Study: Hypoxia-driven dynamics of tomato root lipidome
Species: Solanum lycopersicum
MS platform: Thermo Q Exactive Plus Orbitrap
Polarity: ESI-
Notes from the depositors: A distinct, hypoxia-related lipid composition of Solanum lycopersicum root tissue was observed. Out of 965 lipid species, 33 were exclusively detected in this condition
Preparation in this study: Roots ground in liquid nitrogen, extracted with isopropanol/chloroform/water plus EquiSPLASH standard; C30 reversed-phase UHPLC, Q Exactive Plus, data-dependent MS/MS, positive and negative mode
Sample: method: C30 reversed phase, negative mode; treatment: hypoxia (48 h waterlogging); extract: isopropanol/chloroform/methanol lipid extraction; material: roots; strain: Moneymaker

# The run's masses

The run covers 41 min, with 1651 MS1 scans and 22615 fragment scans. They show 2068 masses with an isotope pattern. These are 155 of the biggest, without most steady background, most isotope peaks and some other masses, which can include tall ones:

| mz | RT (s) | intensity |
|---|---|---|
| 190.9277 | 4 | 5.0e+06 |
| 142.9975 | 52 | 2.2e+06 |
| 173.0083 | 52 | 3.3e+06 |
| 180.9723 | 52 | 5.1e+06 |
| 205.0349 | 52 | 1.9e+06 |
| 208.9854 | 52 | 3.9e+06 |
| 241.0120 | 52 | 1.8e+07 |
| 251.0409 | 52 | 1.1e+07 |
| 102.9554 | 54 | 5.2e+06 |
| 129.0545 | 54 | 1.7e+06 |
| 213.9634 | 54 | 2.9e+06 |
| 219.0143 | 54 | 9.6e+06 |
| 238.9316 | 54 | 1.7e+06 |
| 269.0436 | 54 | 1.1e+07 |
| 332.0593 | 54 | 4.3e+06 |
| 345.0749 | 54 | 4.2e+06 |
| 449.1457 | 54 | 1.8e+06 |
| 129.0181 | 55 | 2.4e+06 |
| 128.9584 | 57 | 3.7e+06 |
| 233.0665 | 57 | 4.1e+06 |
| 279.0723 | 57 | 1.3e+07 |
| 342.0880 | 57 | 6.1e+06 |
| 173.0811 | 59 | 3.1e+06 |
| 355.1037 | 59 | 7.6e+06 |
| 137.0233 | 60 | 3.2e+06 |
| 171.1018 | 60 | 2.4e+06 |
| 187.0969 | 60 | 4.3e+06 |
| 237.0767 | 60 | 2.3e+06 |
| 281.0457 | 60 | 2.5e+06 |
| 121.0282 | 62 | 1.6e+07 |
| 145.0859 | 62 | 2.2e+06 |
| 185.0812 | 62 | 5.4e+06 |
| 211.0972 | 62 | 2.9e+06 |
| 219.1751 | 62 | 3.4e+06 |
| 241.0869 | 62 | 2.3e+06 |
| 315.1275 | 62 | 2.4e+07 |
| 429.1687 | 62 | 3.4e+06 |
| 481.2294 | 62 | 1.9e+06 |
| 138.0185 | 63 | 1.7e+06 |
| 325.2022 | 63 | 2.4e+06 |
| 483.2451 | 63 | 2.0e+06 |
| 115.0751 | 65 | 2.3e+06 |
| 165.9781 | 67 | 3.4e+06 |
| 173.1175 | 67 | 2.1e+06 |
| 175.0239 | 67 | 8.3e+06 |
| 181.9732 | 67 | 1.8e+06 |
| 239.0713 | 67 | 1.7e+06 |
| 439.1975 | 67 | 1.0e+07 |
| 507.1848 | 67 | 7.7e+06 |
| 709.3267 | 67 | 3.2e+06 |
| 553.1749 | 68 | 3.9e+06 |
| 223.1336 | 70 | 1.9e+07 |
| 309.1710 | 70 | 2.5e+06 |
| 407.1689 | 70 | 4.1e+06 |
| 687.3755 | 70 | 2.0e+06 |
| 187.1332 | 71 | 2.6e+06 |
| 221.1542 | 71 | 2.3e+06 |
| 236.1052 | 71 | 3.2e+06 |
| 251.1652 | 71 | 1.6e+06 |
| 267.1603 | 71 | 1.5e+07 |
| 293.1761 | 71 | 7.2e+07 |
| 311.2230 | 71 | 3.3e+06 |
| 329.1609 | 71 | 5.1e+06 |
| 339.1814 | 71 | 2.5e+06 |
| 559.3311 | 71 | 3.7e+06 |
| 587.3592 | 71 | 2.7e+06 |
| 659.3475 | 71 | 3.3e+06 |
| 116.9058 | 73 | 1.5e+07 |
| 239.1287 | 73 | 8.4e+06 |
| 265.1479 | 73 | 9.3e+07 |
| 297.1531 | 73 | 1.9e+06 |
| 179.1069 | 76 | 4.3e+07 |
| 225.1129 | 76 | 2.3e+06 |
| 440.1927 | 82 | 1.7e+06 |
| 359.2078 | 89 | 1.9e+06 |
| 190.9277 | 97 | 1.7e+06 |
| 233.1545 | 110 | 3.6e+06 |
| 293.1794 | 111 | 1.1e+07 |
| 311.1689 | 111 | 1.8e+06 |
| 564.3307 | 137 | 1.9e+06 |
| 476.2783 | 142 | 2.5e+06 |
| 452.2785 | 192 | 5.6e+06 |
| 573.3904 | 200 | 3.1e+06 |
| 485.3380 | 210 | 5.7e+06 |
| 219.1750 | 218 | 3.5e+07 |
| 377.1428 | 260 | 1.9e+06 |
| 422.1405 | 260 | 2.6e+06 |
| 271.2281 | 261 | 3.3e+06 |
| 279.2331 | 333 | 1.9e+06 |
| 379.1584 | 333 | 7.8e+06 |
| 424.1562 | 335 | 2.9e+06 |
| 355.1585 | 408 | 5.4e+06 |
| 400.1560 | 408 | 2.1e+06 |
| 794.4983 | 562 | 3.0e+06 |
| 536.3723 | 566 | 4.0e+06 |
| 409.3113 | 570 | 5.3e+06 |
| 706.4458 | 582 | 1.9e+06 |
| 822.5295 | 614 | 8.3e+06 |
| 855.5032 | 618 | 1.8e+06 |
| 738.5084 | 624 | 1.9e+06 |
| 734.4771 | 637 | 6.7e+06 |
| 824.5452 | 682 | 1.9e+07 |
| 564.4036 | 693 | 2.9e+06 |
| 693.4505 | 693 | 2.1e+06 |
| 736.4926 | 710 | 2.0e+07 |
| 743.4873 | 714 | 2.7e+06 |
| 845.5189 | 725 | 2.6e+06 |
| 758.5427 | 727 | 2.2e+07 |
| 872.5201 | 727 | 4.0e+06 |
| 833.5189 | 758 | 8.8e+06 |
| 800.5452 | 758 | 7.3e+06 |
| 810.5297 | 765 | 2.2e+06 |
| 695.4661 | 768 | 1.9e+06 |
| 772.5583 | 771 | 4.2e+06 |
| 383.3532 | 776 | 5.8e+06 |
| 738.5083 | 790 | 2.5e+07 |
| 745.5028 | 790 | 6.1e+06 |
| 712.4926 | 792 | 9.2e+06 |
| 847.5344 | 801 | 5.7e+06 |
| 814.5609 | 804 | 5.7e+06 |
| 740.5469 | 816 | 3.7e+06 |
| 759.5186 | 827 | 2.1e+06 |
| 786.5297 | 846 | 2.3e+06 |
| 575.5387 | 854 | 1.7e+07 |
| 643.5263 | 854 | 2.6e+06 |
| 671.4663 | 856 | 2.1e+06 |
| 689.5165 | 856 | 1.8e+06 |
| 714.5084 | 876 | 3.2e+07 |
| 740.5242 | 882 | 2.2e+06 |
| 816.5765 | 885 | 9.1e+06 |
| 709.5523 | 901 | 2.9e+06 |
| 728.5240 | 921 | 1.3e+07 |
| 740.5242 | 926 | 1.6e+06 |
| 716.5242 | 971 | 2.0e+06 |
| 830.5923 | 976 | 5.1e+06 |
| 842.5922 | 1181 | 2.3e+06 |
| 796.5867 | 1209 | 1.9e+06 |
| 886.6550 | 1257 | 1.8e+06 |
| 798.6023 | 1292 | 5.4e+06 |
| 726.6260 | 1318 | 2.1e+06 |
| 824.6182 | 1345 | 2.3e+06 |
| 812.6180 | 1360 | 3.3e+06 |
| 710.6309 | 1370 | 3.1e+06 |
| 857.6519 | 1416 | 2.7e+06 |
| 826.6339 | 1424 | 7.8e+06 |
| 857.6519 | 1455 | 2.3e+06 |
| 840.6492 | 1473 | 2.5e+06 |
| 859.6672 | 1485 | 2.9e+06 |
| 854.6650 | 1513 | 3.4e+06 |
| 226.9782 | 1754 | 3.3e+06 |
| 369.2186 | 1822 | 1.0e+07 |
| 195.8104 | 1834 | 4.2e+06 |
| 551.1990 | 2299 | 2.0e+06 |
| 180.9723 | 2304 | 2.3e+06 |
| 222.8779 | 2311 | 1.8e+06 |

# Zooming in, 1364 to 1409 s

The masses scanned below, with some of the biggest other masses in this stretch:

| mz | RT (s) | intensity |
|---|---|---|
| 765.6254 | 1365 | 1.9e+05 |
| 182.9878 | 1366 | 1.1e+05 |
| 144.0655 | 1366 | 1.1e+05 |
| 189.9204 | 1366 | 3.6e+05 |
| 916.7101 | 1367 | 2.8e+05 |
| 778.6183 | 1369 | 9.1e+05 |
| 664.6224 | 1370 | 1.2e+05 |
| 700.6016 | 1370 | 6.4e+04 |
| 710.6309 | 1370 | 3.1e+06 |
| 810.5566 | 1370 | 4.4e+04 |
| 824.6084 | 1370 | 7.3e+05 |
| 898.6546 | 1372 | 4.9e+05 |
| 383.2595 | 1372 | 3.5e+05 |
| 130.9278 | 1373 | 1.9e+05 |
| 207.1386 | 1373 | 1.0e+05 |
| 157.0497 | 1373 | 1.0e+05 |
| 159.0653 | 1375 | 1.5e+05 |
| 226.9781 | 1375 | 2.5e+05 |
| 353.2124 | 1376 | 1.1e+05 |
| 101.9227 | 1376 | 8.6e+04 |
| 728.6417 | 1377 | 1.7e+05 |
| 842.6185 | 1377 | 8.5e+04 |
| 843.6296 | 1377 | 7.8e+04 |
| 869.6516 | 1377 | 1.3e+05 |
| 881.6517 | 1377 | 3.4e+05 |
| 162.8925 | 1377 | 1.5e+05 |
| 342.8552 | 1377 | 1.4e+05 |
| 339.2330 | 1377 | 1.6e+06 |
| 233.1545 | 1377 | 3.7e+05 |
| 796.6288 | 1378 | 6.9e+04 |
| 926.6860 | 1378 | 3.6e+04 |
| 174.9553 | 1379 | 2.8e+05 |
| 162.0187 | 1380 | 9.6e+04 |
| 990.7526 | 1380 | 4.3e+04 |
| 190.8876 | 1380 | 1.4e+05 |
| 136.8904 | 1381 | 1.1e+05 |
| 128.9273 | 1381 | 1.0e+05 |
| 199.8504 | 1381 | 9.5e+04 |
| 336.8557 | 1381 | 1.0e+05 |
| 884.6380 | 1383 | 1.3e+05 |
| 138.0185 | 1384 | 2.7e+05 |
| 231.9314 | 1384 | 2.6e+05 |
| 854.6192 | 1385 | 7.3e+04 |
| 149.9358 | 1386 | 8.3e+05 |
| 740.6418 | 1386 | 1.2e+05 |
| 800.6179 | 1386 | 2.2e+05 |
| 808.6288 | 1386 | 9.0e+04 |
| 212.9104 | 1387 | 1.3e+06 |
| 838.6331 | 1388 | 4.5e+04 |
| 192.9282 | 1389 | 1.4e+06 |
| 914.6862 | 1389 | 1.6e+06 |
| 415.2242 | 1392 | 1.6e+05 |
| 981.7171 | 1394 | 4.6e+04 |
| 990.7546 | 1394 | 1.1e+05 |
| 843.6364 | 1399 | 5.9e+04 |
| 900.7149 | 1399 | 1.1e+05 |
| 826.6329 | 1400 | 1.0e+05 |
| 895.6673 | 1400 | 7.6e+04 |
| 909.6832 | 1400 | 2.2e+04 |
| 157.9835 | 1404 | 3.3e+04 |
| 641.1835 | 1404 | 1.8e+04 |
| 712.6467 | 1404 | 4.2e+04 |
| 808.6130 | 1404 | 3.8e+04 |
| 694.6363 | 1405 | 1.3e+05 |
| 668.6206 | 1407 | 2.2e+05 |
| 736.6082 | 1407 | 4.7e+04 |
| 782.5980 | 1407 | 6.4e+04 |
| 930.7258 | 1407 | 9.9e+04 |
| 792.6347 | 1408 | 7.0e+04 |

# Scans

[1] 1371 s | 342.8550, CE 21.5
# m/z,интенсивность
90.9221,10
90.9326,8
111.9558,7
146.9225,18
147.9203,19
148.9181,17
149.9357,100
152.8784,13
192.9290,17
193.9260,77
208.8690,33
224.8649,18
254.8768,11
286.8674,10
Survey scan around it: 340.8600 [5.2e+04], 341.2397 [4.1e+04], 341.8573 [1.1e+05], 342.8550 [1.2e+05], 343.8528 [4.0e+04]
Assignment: Reads as inorganic or metal-containing ion. Estimated probability 0.80.

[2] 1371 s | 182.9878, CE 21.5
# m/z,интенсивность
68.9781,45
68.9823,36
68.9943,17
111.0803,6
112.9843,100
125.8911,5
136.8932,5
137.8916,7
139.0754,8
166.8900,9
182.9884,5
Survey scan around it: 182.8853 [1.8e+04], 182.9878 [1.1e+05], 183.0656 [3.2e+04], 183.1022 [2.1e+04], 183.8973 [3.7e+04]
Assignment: Reads as inorganic or metal-containing ion. Estimated probability 0.80.

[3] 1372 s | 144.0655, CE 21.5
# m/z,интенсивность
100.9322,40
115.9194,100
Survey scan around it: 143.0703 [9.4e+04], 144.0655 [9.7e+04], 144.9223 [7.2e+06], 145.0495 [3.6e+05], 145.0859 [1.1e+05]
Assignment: Reads as inorganic or metal-containing ion. Estimated probability 0.80.

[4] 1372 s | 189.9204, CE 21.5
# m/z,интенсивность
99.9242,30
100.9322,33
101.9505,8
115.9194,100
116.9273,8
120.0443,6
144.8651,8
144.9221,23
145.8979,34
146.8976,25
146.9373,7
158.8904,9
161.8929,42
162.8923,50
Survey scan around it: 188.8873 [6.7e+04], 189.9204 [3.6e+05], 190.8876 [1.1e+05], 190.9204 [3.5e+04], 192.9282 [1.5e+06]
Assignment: Reads as inorganic or metal-containing ion. Estimated probability 0.80.

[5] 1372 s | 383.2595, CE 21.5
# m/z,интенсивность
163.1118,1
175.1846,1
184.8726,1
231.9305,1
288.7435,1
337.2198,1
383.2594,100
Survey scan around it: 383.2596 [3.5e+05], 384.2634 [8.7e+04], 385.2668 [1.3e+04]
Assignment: Composition C25H35O3-; not identified further. This scan alone may not settle the call.

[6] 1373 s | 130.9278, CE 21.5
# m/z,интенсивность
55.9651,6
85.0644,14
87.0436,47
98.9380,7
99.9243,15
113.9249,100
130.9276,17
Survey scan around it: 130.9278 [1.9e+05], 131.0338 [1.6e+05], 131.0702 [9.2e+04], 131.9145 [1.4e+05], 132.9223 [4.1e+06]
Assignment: Reads as inorganic or metal-containing ion. Estimated probability 0.80. The spectrum may be mixed.

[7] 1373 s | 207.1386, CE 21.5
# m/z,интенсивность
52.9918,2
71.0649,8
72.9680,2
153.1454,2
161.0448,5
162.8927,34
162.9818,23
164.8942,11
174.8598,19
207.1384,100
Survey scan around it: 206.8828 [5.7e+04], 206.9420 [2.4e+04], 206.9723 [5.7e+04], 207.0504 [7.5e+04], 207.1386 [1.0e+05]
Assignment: Reads as inorganic or metal-containing ion. Estimated probability 0.80. The spectrum may be mixed.

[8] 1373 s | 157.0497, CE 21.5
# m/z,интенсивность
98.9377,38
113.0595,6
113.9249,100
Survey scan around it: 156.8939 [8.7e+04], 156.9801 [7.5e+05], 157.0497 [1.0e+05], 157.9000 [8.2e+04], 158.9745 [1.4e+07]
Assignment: Reads as inorganic or metal-containing ion. Estimated probability 0.80. The spectrum may be mixed.

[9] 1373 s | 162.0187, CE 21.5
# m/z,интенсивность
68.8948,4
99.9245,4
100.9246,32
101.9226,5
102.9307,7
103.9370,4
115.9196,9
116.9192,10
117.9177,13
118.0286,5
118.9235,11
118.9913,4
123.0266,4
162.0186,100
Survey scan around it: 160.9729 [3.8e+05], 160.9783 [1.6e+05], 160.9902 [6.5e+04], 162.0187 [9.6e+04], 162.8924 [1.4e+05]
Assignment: Reads as inorganic or metal-containing ion. Estimated probability 0.80.

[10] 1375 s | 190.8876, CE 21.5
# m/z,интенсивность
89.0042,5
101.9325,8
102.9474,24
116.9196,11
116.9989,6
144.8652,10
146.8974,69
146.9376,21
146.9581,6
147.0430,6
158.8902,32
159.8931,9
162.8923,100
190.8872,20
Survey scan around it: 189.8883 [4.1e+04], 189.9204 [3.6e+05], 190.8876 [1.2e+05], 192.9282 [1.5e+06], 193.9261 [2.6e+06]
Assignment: Reads as inorganic or metal-containing ion. Estimated probability 0.80. The spectrum may be mixed.

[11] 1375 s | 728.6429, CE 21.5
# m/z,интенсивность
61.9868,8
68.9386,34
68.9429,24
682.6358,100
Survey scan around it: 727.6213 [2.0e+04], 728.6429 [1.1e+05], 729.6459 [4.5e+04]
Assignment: Best ion formula, uncertain: C43H86NO7-. This scan alone may not settle the call. Estimated probability 0.79.
Fragment ions: 682.6358 C42H84NO5- loss of CH2O2

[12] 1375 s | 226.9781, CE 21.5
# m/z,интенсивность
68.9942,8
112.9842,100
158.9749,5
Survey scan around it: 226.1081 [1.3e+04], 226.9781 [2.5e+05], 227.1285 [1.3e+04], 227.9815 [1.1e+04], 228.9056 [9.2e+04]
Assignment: Reads as inorganic or metal-containing ion. This scan alone may not settle the call. Estimated probability 0.77.

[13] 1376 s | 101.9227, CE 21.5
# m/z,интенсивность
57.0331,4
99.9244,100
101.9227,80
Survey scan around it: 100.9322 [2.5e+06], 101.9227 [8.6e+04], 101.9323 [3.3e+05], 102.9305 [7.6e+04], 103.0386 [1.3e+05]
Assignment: Reads as inorganic or metal-containing ion. This scan alone may not settle the call. Estimated probability 0.78. The spectrum may be mixed.

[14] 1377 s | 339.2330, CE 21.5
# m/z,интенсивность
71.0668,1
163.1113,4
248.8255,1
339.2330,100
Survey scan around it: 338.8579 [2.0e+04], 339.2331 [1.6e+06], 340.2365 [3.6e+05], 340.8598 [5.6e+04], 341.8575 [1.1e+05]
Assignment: Best ion formula, uncertain: C23H31O2-.

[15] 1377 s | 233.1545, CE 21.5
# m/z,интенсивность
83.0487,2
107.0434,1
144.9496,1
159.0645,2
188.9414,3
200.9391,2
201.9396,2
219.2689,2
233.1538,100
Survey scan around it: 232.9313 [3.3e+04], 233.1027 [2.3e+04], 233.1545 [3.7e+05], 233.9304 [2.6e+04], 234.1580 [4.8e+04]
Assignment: Reads as inorganic or metal-containing ion. This scan alone may not settle the call. Estimated probability 0.78.

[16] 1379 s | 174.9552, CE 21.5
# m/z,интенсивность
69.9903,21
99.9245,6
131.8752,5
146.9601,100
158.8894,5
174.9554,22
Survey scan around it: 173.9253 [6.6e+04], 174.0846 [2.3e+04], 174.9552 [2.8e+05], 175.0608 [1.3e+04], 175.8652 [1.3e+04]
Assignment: Reads as inorganic or metal-containing ion. This scan alone may not settle the call. Estimated probability 0.78.

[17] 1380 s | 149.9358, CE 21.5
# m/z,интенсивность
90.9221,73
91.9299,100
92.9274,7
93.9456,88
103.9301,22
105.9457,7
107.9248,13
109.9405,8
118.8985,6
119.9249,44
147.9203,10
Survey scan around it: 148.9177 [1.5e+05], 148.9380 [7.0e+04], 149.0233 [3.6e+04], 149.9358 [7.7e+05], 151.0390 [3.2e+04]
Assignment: Reads as inorganic or metal-containing ion. Estimated probability 0.80.

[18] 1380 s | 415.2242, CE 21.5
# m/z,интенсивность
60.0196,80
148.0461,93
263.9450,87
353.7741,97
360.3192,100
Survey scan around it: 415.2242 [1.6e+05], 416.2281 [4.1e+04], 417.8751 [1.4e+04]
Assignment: Best ion formula, uncertain: C23H31N2O5-. Much of the strong signal is not assigned to this ion.

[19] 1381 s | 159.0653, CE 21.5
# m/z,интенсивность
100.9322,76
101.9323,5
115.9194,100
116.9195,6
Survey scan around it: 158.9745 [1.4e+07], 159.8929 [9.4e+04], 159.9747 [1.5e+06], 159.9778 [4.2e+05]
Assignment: Reads as inorganic or metal-containing ion. Estimated probability 0.80. The spectrum may be mixed.

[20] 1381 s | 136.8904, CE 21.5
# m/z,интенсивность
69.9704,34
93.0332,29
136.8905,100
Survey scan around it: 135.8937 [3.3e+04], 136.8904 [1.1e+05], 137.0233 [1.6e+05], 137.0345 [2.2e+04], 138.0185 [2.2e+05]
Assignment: Reads as inorganic or metal-containing ion. This scan alone may not settle the call. Estimated probability 0.78. The spectrum may be mixed.

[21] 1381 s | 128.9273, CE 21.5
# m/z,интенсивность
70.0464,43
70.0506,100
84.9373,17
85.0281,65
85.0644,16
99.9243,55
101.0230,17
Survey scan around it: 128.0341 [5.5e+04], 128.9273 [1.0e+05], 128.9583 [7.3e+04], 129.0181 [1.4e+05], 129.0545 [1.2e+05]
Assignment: Reads as inorganic or metal-containing ion. This scan alone may not settle the call. Estimated probability 0.78. The spectrum may be mixed.

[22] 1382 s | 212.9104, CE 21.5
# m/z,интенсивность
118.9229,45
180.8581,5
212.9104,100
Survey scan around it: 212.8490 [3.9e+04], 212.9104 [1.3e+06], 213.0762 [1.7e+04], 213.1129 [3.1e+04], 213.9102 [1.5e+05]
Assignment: Reads as inorganic or metal-containing ion. Estimated probability 0.80.

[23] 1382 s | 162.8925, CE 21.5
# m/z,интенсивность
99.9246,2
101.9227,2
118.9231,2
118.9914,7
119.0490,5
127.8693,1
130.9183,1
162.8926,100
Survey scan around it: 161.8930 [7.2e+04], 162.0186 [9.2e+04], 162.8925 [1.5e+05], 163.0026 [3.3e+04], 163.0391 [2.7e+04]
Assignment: Reads as inorganic or metal-containing ion. This scan alone may not settle the call. Estimated probability 0.78.

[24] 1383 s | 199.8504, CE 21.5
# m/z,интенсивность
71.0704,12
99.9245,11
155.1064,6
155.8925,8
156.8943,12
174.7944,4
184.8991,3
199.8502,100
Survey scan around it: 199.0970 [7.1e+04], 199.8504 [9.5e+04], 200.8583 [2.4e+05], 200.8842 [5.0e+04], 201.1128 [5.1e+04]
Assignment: Reads as inorganic or metal-containing ion. This scan alone may not settle the call. Estimated probability 0.78.

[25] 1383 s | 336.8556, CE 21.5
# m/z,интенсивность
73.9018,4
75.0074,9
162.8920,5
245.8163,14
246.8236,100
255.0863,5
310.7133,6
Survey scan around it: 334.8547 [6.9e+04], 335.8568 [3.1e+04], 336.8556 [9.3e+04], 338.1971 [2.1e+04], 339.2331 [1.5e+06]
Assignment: Reads as inorganic or metal-containing ion. Estimated probability 0.80.

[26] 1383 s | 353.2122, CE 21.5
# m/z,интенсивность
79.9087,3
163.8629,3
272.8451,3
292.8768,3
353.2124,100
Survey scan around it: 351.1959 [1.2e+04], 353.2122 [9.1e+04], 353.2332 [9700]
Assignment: Best ion formula, uncertain: C23H29O3-. This scan alone may not settle the call.

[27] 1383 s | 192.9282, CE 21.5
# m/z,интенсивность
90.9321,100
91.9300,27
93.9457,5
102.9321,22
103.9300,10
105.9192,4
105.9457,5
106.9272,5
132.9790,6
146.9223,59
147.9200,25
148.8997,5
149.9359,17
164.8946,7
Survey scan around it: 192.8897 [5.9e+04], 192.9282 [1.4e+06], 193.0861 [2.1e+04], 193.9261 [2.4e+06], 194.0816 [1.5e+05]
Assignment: Reads as inorganic or metal-containing ion. Estimated probability 0.80.

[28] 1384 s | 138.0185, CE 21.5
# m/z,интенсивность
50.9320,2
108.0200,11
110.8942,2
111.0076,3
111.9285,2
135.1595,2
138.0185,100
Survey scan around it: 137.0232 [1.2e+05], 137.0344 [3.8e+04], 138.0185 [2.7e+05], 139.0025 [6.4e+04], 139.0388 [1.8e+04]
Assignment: Reads as inorganic or metal-containing ion. This scan alone may not settle the call. Estimated probability 0.78.

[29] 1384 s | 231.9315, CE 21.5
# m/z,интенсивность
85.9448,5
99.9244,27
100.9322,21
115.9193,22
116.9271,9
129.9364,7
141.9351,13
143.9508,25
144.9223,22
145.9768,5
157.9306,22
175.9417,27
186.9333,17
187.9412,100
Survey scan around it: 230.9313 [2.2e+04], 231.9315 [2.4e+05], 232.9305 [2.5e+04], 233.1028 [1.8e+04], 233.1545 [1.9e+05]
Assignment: Reads as inorganic or metal-containing ion. Estimated probability 0.80.

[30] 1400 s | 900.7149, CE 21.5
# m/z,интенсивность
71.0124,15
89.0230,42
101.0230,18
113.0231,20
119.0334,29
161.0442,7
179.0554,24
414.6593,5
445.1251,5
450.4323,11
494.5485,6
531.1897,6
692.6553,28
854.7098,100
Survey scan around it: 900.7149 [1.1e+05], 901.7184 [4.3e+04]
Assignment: Composition C51H98NO11-; not identified further. Estimated probability 0.96.
Fragment ions: 179.0554 C6H11O6-; 450.4323 C29H56NO2-; 692.6553 C44H86NO4-; 854.7098 C50H96NO9- loss of CH2O2

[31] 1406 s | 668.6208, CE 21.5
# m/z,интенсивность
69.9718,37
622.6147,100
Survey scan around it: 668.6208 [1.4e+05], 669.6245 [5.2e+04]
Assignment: Composition C41H82NO5-; not identified further. Estimated probability 0.96.
Fragment ions: 622.6147 C40H80NO3- loss of CH2O2

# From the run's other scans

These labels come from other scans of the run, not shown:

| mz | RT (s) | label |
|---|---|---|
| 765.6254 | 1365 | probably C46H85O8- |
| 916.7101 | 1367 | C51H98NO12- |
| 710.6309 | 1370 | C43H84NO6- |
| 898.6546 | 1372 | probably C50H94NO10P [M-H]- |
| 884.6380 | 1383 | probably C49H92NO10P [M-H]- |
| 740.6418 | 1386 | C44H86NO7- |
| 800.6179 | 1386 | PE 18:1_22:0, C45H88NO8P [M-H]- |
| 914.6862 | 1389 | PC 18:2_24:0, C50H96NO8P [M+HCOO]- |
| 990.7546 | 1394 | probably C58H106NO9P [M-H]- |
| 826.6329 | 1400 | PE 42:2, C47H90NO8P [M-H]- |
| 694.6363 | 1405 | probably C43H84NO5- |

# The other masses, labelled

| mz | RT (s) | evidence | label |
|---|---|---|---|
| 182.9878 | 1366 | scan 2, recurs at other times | probably an inorganic or metal-containing ion (perhaps background, or a peak's tail) |
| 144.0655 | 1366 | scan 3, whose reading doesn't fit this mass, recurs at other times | unassigned (perhaps background, or a peak's tail) |
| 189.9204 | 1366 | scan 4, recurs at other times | probably an inorganic or metal-containing ion (perhaps background, or a peak's tail) |
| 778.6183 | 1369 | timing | probably [M+HCOO+HCOONa]- of the molecule that gives 710.6309 (C42H83NO4) |
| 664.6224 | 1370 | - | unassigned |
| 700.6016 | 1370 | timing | probably [M+Cl]- of the molecule that gives 710.6309 (C42H83NO4) |
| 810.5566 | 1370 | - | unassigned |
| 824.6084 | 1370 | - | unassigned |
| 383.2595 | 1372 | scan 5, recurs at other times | probably C25H35O3- (perhaps background, or a peak's tail) |
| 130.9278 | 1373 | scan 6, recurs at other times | probably an inorganic or metal-containing ion (perhaps background, or a peak's tail) |
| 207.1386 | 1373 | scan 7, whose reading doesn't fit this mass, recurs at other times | unassigned (perhaps background, or a peak's tail) |
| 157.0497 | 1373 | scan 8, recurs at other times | probably an inorganic or metal-containing ion (perhaps background, or a peak's tail) |
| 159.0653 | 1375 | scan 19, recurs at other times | probably an inorganic or metal-containing ion (perhaps background, or a peak's tail) |
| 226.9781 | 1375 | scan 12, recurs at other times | probably an inorganic or metal-containing ion (perhaps background, or a peak's tail) |
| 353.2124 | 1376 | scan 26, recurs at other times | tentatively C23H29O3- (perhaps background, or a peak's tail) |
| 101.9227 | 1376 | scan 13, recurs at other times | probably an inorganic or metal-containing ion (perhaps background, or a peak's tail) |
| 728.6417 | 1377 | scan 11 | tentatively C43H86NO7- |
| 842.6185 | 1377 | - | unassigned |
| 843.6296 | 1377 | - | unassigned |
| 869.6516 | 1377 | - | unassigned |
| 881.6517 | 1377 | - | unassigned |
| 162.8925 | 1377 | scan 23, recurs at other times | probably an inorganic or metal-containing ion (perhaps background, or a peak's tail) |
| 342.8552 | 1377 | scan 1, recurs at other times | probably an inorganic or metal-containing ion (perhaps background, or a peak's tail) |
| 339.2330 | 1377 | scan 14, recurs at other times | tentatively C23H31O2- (perhaps background, or a peak's tail) |
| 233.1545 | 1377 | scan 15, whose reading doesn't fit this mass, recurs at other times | unassigned (perhaps background, or a peak's tail) |
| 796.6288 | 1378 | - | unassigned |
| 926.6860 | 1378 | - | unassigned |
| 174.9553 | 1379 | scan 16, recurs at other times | probably an inorganic or metal-containing ion (perhaps background, or a peak's tail) |
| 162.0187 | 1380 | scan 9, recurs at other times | probably an inorganic or metal-containing ion (perhaps background, or a peak's tail) |
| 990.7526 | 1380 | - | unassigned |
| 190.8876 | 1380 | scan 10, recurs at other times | probably an inorganic or metal-containing ion (perhaps background, or a peak's tail) |
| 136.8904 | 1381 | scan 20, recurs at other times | probably an inorganic or metal-containing ion (perhaps background, or a peak's tail) |
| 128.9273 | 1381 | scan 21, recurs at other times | probably an inorganic or metal-containing ion (perhaps background, or a peak's tail) |
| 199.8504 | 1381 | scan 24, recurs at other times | probably an inorganic or metal-containing ion (perhaps background, or a peak's tail) |
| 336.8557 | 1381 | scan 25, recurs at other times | probably an inorganic or metal-containing ion (perhaps background, or a peak's tail) |
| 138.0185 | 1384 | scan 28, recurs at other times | probably an inorganic or metal-containing ion (perhaps background, or a peak's tail) |
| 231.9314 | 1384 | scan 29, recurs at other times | probably an inorganic or metal-containing ion (perhaps background, or a peak's tail) |
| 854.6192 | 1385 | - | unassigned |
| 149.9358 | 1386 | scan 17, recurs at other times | probably an inorganic or metal-containing ion (perhaps background, or a peak's tail) |
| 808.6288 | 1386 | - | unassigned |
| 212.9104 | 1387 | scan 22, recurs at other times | probably an inorganic or metal-containing ion (perhaps background, or a peak's tail) |
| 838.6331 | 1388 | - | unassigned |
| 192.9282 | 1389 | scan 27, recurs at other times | probably an inorganic or metal-containing ion (perhaps background, or a peak's tail) |
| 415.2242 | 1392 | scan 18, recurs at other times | tentatively C23H31N2O5- (the spectrum may be mixed) (perhaps background, or a peak's tail) |
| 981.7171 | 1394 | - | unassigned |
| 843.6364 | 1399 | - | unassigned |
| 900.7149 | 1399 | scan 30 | C51H98NO11- |
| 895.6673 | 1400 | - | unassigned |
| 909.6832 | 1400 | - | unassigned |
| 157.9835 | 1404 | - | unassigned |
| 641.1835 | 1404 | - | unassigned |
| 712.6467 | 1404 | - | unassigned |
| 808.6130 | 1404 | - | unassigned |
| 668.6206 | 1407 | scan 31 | C41H82NO5- |
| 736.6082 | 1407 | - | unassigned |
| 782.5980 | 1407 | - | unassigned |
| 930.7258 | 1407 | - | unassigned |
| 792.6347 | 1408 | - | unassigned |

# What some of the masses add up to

- At 1370 s, 3 masses probably come from one molecule, C42H83NO4: 710.6309 [M+HCOO]-, 700.6016 [M+Cl]- and 778.6183 [M+HCOO+HCOONa]-.